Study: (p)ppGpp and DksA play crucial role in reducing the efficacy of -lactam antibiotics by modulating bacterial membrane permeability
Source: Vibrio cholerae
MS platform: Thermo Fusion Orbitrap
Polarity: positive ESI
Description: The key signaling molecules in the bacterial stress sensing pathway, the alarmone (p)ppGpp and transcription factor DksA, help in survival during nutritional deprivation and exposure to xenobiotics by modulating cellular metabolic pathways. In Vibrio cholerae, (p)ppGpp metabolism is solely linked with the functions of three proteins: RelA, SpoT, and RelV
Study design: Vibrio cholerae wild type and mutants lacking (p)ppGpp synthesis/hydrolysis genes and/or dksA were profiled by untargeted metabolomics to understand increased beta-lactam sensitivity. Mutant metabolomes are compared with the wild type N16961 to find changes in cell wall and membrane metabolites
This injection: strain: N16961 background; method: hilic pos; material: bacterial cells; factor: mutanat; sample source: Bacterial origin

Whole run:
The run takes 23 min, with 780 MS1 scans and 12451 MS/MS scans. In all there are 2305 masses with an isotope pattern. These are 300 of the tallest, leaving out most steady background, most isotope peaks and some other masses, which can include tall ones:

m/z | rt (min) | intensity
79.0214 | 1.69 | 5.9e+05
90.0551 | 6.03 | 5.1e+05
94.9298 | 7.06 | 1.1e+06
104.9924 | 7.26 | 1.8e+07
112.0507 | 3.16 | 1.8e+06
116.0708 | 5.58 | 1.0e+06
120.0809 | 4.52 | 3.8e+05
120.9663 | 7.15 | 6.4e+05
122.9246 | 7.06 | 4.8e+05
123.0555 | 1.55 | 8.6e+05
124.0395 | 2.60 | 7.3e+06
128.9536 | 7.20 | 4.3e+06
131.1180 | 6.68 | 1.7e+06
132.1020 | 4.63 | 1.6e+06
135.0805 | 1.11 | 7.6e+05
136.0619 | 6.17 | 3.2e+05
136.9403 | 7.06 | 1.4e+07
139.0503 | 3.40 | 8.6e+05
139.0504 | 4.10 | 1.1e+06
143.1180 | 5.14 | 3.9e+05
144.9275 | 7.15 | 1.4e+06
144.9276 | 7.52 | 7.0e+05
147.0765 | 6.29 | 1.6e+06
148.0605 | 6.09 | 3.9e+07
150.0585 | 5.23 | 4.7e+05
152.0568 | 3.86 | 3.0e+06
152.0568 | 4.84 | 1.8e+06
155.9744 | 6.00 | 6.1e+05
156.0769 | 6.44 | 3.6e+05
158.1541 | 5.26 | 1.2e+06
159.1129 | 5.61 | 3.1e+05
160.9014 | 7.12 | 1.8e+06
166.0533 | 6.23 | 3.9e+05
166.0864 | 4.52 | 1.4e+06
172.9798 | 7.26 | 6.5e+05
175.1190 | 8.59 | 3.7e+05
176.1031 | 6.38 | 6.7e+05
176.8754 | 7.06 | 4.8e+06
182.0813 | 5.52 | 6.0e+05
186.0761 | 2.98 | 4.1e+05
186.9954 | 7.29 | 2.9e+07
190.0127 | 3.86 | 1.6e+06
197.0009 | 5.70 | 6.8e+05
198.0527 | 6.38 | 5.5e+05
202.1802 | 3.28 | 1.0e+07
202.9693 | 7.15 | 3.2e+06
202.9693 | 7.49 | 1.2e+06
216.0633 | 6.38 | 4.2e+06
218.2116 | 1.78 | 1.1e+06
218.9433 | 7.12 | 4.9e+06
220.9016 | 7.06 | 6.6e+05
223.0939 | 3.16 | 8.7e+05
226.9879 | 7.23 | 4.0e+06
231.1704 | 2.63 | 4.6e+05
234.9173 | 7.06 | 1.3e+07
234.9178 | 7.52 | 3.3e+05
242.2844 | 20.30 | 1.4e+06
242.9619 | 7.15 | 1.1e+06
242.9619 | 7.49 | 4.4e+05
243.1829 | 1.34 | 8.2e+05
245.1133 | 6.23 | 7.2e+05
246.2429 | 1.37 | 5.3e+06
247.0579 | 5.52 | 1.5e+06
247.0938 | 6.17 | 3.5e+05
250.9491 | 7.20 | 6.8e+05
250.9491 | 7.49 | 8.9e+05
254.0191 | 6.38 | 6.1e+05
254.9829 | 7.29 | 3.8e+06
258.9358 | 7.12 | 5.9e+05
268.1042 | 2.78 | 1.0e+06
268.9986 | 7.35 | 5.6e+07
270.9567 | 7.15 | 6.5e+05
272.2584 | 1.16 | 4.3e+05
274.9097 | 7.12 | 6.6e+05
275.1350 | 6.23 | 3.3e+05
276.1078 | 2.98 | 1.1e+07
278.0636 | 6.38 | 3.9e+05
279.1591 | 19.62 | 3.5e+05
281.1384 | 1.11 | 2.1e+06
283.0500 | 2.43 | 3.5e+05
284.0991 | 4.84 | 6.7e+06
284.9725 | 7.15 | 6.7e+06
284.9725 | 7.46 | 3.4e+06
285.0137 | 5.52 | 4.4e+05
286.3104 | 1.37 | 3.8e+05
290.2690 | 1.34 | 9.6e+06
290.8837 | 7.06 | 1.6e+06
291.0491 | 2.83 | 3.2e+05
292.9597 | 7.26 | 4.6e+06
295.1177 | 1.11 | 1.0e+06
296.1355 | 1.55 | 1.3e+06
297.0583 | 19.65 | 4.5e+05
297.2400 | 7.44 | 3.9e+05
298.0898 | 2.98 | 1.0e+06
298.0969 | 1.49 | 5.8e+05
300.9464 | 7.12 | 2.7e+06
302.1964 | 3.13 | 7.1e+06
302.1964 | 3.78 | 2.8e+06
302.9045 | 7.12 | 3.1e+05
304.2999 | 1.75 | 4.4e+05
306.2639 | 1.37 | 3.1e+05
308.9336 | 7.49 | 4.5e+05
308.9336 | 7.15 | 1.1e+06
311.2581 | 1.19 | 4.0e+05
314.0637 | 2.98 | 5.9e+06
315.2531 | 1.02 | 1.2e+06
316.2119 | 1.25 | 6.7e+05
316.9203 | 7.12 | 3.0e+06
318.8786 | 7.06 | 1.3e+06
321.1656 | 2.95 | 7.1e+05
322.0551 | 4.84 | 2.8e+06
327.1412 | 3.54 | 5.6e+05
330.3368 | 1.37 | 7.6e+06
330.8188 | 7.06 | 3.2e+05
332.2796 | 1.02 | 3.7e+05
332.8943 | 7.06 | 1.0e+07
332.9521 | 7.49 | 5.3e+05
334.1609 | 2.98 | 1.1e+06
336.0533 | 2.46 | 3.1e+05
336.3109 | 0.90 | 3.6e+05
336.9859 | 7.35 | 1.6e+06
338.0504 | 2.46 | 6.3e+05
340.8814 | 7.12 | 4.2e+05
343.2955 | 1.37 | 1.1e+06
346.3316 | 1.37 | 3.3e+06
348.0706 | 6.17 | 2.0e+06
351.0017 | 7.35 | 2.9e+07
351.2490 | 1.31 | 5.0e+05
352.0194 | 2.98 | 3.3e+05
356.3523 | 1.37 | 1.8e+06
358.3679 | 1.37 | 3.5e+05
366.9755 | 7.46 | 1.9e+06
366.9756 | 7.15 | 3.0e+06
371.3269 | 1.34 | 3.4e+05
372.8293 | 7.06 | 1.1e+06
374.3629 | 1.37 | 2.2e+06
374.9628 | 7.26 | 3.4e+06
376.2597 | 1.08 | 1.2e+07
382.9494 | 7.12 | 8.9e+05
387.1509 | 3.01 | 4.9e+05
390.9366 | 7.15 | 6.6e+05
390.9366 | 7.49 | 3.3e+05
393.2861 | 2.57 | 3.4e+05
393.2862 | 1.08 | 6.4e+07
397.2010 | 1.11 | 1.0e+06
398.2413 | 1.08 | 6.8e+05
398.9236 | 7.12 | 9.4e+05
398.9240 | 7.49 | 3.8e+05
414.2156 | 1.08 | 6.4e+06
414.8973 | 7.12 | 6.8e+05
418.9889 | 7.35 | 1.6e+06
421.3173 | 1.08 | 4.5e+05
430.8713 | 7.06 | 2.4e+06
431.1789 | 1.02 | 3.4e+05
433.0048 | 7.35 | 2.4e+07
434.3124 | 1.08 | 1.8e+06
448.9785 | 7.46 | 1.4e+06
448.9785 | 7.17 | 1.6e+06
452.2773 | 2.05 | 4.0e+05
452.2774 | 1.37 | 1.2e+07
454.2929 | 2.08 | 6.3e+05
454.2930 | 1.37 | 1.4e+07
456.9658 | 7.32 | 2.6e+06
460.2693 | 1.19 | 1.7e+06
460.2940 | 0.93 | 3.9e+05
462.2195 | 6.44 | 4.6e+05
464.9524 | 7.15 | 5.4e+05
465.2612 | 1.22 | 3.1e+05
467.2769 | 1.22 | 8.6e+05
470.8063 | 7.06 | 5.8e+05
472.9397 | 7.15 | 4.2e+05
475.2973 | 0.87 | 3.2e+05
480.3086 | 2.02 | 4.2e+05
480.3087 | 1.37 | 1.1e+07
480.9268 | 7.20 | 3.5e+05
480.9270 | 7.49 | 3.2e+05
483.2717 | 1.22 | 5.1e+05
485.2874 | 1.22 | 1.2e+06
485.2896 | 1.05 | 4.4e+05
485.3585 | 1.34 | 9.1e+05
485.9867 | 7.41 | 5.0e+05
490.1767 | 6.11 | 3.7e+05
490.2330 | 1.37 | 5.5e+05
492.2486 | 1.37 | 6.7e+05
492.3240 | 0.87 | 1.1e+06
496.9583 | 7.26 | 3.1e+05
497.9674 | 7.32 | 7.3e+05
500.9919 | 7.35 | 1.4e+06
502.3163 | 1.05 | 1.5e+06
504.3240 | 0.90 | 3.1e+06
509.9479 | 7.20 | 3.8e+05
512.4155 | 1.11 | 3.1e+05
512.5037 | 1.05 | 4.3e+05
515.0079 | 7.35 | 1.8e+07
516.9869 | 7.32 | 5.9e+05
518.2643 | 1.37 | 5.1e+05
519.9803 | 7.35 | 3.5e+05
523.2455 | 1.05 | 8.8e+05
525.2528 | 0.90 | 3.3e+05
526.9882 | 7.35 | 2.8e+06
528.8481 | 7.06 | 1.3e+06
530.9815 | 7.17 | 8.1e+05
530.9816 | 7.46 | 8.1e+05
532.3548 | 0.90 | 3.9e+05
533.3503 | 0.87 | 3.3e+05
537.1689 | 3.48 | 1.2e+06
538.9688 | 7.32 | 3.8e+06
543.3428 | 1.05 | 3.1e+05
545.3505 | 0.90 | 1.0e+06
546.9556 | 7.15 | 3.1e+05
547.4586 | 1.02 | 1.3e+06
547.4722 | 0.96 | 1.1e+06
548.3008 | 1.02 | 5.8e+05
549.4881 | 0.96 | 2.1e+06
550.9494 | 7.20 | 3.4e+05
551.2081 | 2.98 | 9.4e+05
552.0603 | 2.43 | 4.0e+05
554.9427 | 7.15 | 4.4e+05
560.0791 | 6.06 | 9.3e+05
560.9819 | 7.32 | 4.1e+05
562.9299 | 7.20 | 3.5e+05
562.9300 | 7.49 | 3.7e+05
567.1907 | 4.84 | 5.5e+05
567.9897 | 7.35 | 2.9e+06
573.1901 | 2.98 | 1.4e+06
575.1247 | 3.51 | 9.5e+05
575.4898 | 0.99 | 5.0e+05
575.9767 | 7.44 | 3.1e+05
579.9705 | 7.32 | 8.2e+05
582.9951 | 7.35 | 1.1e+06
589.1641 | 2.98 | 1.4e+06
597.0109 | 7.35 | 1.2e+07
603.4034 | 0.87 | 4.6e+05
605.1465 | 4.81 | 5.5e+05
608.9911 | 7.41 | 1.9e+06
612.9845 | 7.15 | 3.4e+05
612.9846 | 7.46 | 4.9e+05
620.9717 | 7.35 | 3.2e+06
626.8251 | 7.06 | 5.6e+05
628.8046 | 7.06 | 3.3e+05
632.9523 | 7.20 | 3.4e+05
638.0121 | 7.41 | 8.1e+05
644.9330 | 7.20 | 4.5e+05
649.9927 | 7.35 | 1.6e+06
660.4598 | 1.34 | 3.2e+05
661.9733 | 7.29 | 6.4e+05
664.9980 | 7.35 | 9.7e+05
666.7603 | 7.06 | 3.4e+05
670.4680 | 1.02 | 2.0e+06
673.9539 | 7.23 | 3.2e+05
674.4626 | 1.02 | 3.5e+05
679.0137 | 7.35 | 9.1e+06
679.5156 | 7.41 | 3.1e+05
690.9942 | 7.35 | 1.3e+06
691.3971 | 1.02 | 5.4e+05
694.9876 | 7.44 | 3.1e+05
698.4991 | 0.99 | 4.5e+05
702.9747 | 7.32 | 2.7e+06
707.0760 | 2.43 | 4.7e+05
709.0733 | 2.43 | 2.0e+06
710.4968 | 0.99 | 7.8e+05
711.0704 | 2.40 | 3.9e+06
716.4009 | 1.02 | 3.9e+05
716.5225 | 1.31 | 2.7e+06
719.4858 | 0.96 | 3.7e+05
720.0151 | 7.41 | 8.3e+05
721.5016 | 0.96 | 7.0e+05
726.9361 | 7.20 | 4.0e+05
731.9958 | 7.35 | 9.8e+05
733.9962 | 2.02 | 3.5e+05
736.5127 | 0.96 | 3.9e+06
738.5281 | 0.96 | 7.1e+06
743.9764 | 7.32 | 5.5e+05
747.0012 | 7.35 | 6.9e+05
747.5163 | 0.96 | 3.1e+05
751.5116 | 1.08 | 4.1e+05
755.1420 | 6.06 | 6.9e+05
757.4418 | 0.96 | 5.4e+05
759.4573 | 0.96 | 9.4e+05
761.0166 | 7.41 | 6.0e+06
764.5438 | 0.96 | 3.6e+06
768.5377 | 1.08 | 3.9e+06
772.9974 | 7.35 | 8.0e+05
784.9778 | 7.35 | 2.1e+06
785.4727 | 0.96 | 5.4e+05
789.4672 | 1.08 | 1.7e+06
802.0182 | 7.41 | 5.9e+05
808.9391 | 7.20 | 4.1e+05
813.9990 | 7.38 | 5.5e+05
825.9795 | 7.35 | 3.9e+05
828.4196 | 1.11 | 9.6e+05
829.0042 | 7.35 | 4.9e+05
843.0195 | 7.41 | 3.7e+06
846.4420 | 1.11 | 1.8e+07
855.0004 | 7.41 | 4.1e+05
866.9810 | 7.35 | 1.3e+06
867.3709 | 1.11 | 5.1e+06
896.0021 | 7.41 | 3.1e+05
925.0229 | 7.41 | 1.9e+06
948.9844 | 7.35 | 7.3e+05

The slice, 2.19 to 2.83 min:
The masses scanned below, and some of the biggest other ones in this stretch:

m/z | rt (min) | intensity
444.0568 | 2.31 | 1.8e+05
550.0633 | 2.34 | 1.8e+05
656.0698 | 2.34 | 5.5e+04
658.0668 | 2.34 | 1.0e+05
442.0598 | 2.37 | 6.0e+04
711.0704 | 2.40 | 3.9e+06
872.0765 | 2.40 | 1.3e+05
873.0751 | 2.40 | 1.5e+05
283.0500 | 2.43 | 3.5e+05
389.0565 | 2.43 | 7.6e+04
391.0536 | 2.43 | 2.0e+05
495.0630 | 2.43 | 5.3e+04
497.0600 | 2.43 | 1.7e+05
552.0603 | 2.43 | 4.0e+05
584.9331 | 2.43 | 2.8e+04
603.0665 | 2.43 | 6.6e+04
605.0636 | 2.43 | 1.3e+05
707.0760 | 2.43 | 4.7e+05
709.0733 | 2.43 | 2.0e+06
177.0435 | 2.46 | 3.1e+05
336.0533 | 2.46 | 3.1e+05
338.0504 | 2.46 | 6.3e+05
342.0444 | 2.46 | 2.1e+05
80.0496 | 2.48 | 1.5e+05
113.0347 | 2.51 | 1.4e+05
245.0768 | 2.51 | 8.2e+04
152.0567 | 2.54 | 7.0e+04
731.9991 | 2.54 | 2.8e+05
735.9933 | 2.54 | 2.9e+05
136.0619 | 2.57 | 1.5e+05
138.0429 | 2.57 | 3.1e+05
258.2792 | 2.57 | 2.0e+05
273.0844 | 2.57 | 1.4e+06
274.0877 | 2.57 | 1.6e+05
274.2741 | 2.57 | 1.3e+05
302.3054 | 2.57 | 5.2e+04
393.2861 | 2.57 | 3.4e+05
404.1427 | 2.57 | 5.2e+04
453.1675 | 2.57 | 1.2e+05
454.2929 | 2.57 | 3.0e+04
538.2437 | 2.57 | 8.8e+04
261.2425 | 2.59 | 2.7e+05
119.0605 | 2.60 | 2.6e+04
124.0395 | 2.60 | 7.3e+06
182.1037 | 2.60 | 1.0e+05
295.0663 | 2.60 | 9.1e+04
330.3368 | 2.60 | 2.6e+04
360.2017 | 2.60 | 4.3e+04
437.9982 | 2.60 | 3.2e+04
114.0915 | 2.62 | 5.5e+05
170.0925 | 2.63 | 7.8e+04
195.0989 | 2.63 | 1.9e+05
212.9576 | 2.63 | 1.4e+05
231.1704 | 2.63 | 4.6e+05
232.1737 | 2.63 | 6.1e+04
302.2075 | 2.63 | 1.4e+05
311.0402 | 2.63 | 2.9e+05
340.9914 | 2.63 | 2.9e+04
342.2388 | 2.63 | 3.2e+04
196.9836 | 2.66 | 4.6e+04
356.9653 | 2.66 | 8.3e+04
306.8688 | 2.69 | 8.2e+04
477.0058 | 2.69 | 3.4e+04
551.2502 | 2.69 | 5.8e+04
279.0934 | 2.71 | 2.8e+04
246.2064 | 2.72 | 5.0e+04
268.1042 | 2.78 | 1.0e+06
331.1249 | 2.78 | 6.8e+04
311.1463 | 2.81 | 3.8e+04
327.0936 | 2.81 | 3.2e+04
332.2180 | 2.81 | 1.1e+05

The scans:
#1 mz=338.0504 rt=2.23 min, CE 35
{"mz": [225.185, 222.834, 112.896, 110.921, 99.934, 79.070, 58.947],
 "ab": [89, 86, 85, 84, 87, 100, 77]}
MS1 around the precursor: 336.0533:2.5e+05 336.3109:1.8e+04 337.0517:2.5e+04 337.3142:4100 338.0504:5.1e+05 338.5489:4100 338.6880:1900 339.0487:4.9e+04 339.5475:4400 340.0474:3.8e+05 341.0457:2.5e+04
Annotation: Likely inorganic or metal-containing ion.

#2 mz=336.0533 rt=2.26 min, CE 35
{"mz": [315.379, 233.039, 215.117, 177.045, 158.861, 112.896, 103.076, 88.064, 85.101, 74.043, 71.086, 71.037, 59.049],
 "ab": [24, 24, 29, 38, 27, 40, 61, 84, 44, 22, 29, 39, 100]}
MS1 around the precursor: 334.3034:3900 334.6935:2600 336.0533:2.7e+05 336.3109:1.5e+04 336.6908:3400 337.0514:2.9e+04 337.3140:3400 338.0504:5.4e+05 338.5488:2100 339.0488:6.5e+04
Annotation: Unassigned.

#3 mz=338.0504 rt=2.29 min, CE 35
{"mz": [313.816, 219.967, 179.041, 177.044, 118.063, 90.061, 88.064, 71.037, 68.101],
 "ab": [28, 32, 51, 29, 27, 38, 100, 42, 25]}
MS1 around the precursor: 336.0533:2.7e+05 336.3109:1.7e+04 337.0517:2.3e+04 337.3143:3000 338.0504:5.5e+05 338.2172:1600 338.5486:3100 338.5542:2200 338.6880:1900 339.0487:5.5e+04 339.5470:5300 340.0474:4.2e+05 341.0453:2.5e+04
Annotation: Likely inorganic or metal-containing ion. This scan alone may not settle the call.

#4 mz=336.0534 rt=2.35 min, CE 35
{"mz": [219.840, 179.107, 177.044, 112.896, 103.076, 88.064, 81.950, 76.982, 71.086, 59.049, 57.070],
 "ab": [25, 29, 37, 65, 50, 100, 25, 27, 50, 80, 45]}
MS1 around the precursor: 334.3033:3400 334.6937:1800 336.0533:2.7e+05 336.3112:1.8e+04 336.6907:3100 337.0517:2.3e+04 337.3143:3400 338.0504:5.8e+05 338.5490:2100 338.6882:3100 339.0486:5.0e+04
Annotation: No annotation.

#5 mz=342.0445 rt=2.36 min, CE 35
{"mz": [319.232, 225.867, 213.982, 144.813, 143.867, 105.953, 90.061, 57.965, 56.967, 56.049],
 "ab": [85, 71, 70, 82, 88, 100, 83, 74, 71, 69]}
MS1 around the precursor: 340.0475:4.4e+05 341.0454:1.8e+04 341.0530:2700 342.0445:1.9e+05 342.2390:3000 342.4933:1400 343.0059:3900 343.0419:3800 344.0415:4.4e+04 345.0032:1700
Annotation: Likely inorganic or metal-containing ion.

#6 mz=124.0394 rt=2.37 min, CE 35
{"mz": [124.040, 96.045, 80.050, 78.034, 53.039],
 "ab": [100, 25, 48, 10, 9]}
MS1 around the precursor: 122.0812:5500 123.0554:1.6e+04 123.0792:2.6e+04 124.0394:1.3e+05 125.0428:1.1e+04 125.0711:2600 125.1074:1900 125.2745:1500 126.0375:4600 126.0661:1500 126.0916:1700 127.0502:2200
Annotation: Likely nicotinic acid, O=C(O)c1cccnc1 or a close isomer (C6H5NO2, [M+H]+). Class: Pyridines and derivatives.
Candidates for C6H5NO2 [M+H]+, with the chance of each:
nicotinic acid, O=C(O)c1cccnc1, p=0.47
Isonicotinic acid, O=C(O)c1ccncc1, p=0.07
1,4-dihydrofuro[3,4-b]pyrrol-6-one, O=C1OCc2cc[nH]c21, p=0.03
none of these, p=0.43
Annotated peaks:
m/z 53.039 C4H5+ loss of C2HNO2
m/z 78.034 C5H4N+ loss of CH2O2
m/z 80.050 C5H6N+ loss of CO2
m/z 96.045 C5H6NO+ loss of CO
m/z 124.040 precursor

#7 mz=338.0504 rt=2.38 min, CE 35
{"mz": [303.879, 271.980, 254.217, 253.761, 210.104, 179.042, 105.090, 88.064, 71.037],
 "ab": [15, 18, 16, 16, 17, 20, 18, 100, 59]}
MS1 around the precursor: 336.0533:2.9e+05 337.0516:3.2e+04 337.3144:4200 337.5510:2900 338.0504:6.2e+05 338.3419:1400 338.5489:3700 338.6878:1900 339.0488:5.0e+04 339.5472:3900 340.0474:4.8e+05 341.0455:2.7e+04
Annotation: Likely inorganic or metal-containing ion. This scan alone may not settle the call.

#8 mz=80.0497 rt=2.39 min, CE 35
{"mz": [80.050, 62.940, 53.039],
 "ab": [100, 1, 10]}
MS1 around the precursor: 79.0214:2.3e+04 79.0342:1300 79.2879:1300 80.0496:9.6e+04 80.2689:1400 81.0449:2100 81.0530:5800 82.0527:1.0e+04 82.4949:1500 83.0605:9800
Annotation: Composition C5H6N+; not identified further. This scan alone may not settle the call.
Annotated peaks:
m/z 53.039 C4H5+ loss of HCN
m/z 80.050 precursor

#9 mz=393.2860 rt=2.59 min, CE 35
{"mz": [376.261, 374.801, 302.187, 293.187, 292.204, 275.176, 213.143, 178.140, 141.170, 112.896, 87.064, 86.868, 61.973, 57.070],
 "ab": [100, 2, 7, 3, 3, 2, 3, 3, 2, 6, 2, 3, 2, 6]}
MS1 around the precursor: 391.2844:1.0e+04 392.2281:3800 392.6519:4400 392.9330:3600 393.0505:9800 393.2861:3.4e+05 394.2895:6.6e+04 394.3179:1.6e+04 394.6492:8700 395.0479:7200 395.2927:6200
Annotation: Tentatively CC(C)(C)C(=O)Nc1cc(NC(=O)C(C)(C)C)cc(NC(=O)C(C)(C)C)c1 or a related isomer (C21H33N3O3, [M+NH4]+). Class: Benzene and substituted derivatives.
Candidates for C21H33N3O3 [M+NH4]+, with the chance of each:
CC(C)(C)C(=O)Nc1cc(NC(=O)C(C)(C)C)cc(NC(=O)C(C)(C)C)c1, p=0.36
none of these, p=0.64
Annotated peaks:
m/z 57.070 C4H9+
m/z 376.261 C21H34N3O3+ loss of NH3

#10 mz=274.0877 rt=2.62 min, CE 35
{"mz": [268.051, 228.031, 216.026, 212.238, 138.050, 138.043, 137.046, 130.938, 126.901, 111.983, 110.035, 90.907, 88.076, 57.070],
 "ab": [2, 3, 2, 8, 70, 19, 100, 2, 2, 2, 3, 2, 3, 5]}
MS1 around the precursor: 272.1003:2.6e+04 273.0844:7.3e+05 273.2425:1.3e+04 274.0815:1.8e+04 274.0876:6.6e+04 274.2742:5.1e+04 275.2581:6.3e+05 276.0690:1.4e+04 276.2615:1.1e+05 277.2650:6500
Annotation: Composition C10H9N8O2+; not identified further. The selected precursor is its M+1 isotope peak. The spectrum may be mixed.

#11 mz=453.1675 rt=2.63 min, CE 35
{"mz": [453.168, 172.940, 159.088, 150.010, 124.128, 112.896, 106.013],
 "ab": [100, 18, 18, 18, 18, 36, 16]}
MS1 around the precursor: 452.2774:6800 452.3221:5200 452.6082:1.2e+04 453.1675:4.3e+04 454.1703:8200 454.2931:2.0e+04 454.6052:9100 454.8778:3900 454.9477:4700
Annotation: Tentative composition C24H30KO6+. Another ion of the same compound would help confirm this.

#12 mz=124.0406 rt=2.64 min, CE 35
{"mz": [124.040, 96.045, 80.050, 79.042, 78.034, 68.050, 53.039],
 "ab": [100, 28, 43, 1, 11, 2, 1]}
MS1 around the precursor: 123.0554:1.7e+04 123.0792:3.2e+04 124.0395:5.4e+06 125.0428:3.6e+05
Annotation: Precursor loses CO to 96.045, CO2 to 80.050, CH2O2 to 78.034.

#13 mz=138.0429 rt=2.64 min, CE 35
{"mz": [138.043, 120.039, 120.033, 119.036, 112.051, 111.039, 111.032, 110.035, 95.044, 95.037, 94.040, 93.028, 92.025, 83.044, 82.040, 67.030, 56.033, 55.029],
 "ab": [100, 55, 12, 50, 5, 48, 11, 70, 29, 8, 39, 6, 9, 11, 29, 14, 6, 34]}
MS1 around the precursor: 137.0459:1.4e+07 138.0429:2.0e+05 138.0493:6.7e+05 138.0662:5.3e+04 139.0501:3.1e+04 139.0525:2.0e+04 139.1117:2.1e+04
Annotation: Unknown. The spectrum may be mixed.

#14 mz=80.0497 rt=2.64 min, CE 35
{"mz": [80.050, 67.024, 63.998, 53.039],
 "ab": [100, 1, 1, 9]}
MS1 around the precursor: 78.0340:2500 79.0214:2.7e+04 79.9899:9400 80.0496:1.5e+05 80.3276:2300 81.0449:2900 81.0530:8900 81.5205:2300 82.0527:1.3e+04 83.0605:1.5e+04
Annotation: Composition C5H6N+; not identified further. Possibly formed in the source.
Annotated peaks:
m/z 53.039 C4H5+ loss of HCN
m/z 80.050 precursor

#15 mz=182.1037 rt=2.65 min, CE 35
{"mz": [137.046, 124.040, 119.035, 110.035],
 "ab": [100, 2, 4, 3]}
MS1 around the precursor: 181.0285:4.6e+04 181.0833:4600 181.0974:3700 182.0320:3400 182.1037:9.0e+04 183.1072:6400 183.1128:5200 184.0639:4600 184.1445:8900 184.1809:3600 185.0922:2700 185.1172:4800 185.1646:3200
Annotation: Tentative composition C7H12N5O+.
Annotated peaks:
m/z 119.035 C5H3N4+
m/z 137.046 C5H5N4O+ loss of C2H7N

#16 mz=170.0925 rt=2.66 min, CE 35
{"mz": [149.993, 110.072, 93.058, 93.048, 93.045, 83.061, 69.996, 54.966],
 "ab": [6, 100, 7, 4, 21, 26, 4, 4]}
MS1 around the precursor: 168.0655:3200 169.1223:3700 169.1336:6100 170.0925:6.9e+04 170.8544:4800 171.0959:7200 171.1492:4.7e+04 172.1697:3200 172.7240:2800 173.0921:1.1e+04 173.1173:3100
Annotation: Tentatively Histidine methyl ester, COC(=O)C(N)Cc1c[nH]cn1 (C7H11N3O2, [M+H]+). Class: Carboxylic acids and derivatives.
Candidates for C7H11N3O2 [M+H]+, with the chance of each:
Histidine methyl ester, COC(=O)C(N)Cc1c[nH]cn1, p=0.55
none of these, p=0.45
Annotated peaks:
m/z 83.061 C4H7N2+ loss of C3H5NO2
m/z 93.045 C5H5N2+ loss of C2H7NO2
m/z 110.072 C5H8N3+ loss of C2H4O2

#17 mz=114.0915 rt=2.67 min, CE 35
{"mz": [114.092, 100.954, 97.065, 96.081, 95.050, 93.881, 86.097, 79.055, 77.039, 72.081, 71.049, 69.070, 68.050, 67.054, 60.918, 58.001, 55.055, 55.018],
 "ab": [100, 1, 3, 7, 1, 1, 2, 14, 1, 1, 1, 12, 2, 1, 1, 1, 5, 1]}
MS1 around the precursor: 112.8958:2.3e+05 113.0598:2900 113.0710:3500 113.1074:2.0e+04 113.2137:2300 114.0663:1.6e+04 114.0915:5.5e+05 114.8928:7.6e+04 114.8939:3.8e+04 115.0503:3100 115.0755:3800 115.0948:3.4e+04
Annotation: Composition C6H12NO+; not identified further.
Annotated peaks:
m/z 55.018 C3H3O+ loss of C3H9N
m/z 55.055 C4H7+ loss of C2H5NO
m/z 67.054 C5H7+ loss of CH5NO
m/z 68.050 C4H6N+ loss of C2H6O
m/z 69.070 C5H9+ loss of CH3NO
m/z 71.049 C4H7O+ loss of C2H5N
m/z 72.081 C4H10N+ loss of C2H2O
m/z 79.055 C6H7+ loss of H2O + NH3
m/z 86.097 C5H12N+ loss of CO
m/z 96.081 C6H10N+ loss of H2O
m/z 97.065 C6H9O+ loss of NH3
m/z 114.092 precursor

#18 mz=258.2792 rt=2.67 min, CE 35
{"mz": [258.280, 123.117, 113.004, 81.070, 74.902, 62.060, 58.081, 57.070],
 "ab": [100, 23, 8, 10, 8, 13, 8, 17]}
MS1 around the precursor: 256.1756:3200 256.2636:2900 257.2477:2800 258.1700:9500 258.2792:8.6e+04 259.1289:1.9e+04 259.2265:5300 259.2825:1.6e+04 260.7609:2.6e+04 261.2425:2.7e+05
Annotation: Composition C16H36NO+; not identified further.
Annotated peaks:
m/z 57.070 C4H9+
m/z 62.060 C2H8NO+
m/z 81.070 C6H9+
m/z 123.117 C9H15+
m/z 258.280 precursor

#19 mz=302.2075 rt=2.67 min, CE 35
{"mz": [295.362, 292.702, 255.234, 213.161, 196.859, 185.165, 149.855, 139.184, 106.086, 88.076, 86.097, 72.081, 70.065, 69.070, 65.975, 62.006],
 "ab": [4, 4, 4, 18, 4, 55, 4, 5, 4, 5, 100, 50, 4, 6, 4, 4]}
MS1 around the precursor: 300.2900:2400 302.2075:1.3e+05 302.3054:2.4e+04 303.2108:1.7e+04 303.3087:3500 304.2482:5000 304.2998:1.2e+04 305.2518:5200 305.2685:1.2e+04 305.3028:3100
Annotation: Tentatively Ile-Val-Ala, CCC(C)C(N)C(=O)NC(C(=O)NC(C)C(=O)O)C(C)C or a related isomer (C14H27N3O4, [M+H]+).
Candidates for C14H27N3O4 [M+H]+, with the chance of each:
Ile-Val-Ala, CCC(C)C(N)C(=O)NC(C(=O)NC(C)C(=O)O)C(C)C, p=0.24
Val-Ile-Ala, CCC(C)C(NC(=O)C(N)C(C)C)C(=O)NC(C)C(=O)O, p=0.04
Leu-Val-Ala, CC(C)CC(N)C(=O)NC(C(=O)NC(C)C(=O)O)C(C)C, p=0.03
none of these, p=0.69
Annotated peaks:
m/z 69.070 C5H9+
m/z 72.081 C4H10N+
m/z 86.097 C5H12N+
m/z 88.076 C4H10NO+
m/z 106.086 C4H12NO2+
m/z 185.165 C10H21N2O+
m/z 213.161 C11H21N2O2+ loss of C3H7NO2

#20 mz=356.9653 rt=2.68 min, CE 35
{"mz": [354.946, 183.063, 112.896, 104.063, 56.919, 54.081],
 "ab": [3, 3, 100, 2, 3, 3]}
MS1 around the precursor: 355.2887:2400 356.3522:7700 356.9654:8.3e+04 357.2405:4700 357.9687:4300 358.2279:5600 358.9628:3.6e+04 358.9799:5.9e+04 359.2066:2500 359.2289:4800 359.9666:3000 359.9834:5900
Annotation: Likely inorganic or metal-containing ion.

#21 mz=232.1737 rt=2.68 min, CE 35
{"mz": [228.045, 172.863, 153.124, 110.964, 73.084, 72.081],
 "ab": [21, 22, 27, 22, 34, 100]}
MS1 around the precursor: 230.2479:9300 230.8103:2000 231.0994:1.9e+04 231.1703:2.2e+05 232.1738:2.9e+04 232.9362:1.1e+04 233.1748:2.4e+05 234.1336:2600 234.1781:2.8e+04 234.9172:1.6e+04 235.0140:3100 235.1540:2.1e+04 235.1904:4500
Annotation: Composition C11H23N2O3+; not identified further. The selected precursor is its M+1 isotope peak.

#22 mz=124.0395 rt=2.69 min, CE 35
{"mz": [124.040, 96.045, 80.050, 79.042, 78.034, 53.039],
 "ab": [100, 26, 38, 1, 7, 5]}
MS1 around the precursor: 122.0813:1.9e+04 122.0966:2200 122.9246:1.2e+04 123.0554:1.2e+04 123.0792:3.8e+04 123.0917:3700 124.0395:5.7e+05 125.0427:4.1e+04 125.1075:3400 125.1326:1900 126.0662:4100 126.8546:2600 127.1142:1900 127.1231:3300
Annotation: nicotinic acid, C6H5NO2, [M+H]+, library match (level 2). SMILES O=C(O)c1cccnc1 Alternative with the same formula: Isonicotinic acid (O=C(O)c1ccncc1).
Annotated peaks:
m/z 53.039 C4H5+ loss of C2HNO2
m/z 78.034 C5H4N+ loss of CH2O2
m/z 80.050 C5H6N+ loss of CO2
m/z 96.045 C5H6NO+ loss of CO
m/z 124.040 precursor

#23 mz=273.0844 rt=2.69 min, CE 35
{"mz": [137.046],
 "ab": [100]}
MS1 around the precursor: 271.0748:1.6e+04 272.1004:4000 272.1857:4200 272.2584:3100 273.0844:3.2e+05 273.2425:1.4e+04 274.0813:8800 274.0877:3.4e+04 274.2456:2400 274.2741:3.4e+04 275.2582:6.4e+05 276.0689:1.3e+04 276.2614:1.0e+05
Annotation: Composition C10H9N8O2+; not identified further. Class: Imidazopyrimidines.
Annotated peaks:
m/z 137.046 C5H5N4O+

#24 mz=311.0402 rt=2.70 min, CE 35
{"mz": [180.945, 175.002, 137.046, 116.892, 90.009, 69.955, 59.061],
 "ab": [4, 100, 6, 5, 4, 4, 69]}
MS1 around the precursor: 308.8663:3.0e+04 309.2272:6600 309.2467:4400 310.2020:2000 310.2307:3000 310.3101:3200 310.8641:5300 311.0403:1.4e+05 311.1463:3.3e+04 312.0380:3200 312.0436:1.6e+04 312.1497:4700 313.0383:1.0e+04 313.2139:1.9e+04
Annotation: Composition C10H8KN8O2+; not identified further. Another ion of the same compound would help confirm this.
Annotated peaks:
m/z 137.046 C5H5N4O+
m/z 175.002 C5H4KN4O+

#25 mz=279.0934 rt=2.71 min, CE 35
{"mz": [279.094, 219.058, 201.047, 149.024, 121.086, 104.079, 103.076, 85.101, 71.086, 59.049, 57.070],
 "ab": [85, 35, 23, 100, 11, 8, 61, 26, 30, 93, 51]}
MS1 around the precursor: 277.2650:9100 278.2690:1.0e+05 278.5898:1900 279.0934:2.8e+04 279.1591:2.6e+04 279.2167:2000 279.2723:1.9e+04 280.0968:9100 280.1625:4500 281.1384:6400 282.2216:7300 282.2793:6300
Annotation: Tentative composition C18H16OP+. The spectrum may be mixed.

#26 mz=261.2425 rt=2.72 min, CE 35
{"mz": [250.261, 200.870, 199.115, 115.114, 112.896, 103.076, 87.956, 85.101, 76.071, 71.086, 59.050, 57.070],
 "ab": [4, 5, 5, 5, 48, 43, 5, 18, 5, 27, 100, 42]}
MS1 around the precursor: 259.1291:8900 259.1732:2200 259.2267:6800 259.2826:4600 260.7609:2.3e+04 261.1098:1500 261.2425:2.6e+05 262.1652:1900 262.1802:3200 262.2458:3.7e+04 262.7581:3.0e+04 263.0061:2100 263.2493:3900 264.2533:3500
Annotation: C15H33O3+; most likely C15H32O3 as [M+H]+. No structure assigned. Class: Organooxygen compounds.
Candidates for C15H32O3 [M+H]+, with the chance of each:
1-[2-(2-methoxyethoxy)ethoxy]decane, CCCCCCCCCCOCCOCCOC, p=0.45
none of these, p=0.55
Annotated peaks:
m/z 57.070 C4H9+
m/z 59.050 C3H7O+
m/z 71.086 C5H11+
m/z 85.101 C6H13+
m/z 103.076 C5H11O2+

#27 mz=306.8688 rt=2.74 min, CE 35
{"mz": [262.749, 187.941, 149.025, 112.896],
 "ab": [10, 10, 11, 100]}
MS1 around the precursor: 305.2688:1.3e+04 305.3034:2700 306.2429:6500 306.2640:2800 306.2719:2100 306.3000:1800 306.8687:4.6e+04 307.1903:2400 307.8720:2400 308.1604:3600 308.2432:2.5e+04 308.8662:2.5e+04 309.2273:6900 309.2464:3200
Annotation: Likely inorganic or metal-containing ion.

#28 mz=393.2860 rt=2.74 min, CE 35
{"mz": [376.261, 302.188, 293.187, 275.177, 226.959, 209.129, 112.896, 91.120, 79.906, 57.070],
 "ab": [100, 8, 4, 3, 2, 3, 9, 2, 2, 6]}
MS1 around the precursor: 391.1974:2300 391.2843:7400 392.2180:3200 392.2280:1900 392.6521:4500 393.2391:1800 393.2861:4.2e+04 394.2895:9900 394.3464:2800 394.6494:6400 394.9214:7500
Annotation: Tentatively CC(C)(C)C(=O)Nc1cc(NC(=O)C(C)(C)C)cc(NC(=O)C(C)(C)C)c1 or a related isomer (C21H33N3O3, [M+NH4]+).
Candidates for C21H33N3O3 [M+NH4]+, with the chance of each:
CC(C)(C)C(=O)Nc1cc(NC(=O)C(C)(C)C)cc(NC(=O)C(C)(C)C)c1, p=0.36
none of these, p=0.64
Annotated peaks:
m/z 57.070 C4H9+
m/z 376.261 C21H34N3O3+ loss of NH3

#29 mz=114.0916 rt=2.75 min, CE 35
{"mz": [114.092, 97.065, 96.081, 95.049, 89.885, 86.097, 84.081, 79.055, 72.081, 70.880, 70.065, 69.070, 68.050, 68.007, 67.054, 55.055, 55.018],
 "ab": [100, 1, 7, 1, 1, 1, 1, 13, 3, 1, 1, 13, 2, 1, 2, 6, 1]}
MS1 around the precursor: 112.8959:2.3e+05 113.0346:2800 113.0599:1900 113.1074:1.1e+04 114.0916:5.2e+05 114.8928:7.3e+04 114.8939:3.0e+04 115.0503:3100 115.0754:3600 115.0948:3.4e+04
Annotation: Composition C6H12NO+; not identified further.
Annotated peaks:
m/z 55.018 C3H3O+ loss of C3H9N
m/z 55.055 C4H7+ loss of C2H5NO
m/z 67.054 C5H7+ loss of CH5NO
m/z 68.050 C4H6N+ loss of C2H6O
m/z 69.070 C5H9+ loss of CH3NO
m/z 70.065 C4H8N+ loss of C2H4O
m/z 72.081 C4H10N+ loss of C2H2O
m/z 79.055 C6H7+ loss of H2O + NH3
m/z 84.081 C5H10N+ loss of CH2O
m/z 86.097 C5H12N+ loss of CO
m/z 96.081 C6H10N+ loss of H2O
m/z 97.065 C6H9O+ loss of NH3
m/z 114.092 precursor

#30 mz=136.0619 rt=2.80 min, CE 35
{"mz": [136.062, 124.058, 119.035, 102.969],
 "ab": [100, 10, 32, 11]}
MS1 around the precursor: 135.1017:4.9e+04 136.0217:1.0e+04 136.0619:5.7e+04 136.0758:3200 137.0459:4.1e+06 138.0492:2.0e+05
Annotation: Composition C5H6N5+; not identified further.
Annotated peaks:
m/z 119.035 C5H3N4+ loss of NH3
m/z 136.062 precursor

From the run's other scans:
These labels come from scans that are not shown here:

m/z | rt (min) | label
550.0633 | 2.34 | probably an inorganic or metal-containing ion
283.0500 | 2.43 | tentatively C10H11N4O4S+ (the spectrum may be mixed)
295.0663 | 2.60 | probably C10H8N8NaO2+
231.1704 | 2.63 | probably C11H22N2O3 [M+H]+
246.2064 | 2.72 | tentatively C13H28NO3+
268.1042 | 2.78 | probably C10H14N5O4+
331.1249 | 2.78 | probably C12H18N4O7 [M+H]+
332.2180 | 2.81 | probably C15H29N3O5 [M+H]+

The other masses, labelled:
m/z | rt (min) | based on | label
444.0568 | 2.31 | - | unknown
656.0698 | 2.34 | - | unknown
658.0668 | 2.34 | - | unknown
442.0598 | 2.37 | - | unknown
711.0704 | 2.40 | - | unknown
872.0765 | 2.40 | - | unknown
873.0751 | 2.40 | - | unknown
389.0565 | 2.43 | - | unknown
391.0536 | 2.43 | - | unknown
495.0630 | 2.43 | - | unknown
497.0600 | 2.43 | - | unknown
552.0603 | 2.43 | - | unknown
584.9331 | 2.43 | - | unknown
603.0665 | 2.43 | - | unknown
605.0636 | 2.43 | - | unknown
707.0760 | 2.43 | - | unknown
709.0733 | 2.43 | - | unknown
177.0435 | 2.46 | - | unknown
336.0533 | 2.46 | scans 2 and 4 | unknown
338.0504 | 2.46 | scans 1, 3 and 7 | probably an inorganic or metal-containing ion
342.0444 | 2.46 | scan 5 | probably an inorganic or metal-containing ion
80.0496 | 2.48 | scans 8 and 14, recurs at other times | probably C5H6N+ (perhaps background, or a peak's tail)
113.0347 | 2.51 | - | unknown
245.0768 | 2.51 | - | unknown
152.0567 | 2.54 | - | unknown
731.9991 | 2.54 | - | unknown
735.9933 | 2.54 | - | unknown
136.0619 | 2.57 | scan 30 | C5H6N5+
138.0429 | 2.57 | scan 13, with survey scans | probably an isotope peak of 137.0459
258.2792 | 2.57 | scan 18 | C16H36NO+
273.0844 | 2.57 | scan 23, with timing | probably [M+H]+ of the molecule that gives 295.0663 (C10H8N8O2)
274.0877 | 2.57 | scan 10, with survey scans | probably an isotope peak of 273.0844
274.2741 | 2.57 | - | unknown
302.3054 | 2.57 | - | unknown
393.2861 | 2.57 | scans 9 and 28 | tentatively CC(C)(C)C(=O)Nc1cc(NC(=O)C(C)(C)C)cc(NC(=O)C(C)(C)C)c1 or an isomer, C21H33N3O3 [M+NH4]+, usually a lab contaminant
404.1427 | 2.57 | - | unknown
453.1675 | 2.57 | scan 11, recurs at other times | tentatively C24H30KO6+ (perhaps background, or a peak's tail)
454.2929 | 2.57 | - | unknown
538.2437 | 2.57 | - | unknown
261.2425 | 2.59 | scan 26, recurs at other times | probably C15H32O3 [M+H]+ (perhaps background, or a peak's tail)
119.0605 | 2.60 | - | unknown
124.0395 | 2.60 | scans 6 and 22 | likely nicotinic acid or an isomer, C6H5NO2 [M+H]+
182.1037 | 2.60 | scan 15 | tentatively C7H12N5O+
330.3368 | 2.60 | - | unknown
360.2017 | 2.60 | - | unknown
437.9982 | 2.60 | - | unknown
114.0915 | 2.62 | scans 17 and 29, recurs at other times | C6H12NO+ (perhaps background, or a peak's tail)
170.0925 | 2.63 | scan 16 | tentatively Histidine methyl ester, C7H11N3O2 [M+H]+
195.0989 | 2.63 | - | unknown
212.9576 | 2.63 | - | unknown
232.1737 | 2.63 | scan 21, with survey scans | probably an isotope peak of 231.1704
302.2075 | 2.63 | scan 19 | tentatively Ile-Val-Ala or an isomer, C14H27N3O4 [M+H]+
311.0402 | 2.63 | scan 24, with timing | probably [M+K]+ of the molecule that gives 295.0663 (C10H8N8O2)
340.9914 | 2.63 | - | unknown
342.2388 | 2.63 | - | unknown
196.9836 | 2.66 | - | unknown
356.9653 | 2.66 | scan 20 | probably an inorganic or metal-containing ion
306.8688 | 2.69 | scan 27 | probably an inorganic or metal-containing ion
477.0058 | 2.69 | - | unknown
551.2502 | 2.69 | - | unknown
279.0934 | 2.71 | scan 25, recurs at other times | tentatively C18H16OP+ (the spectrum may be mixed) (perhaps background, or a peak's tail)
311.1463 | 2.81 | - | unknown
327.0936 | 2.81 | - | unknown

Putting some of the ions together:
- At 2.60 min, 3 masses probably come from one molecule, C10H8N8O2: 295.0663 [M+Na]+, 273.0844 [M+H]+ and 311.0402 [M+K]+.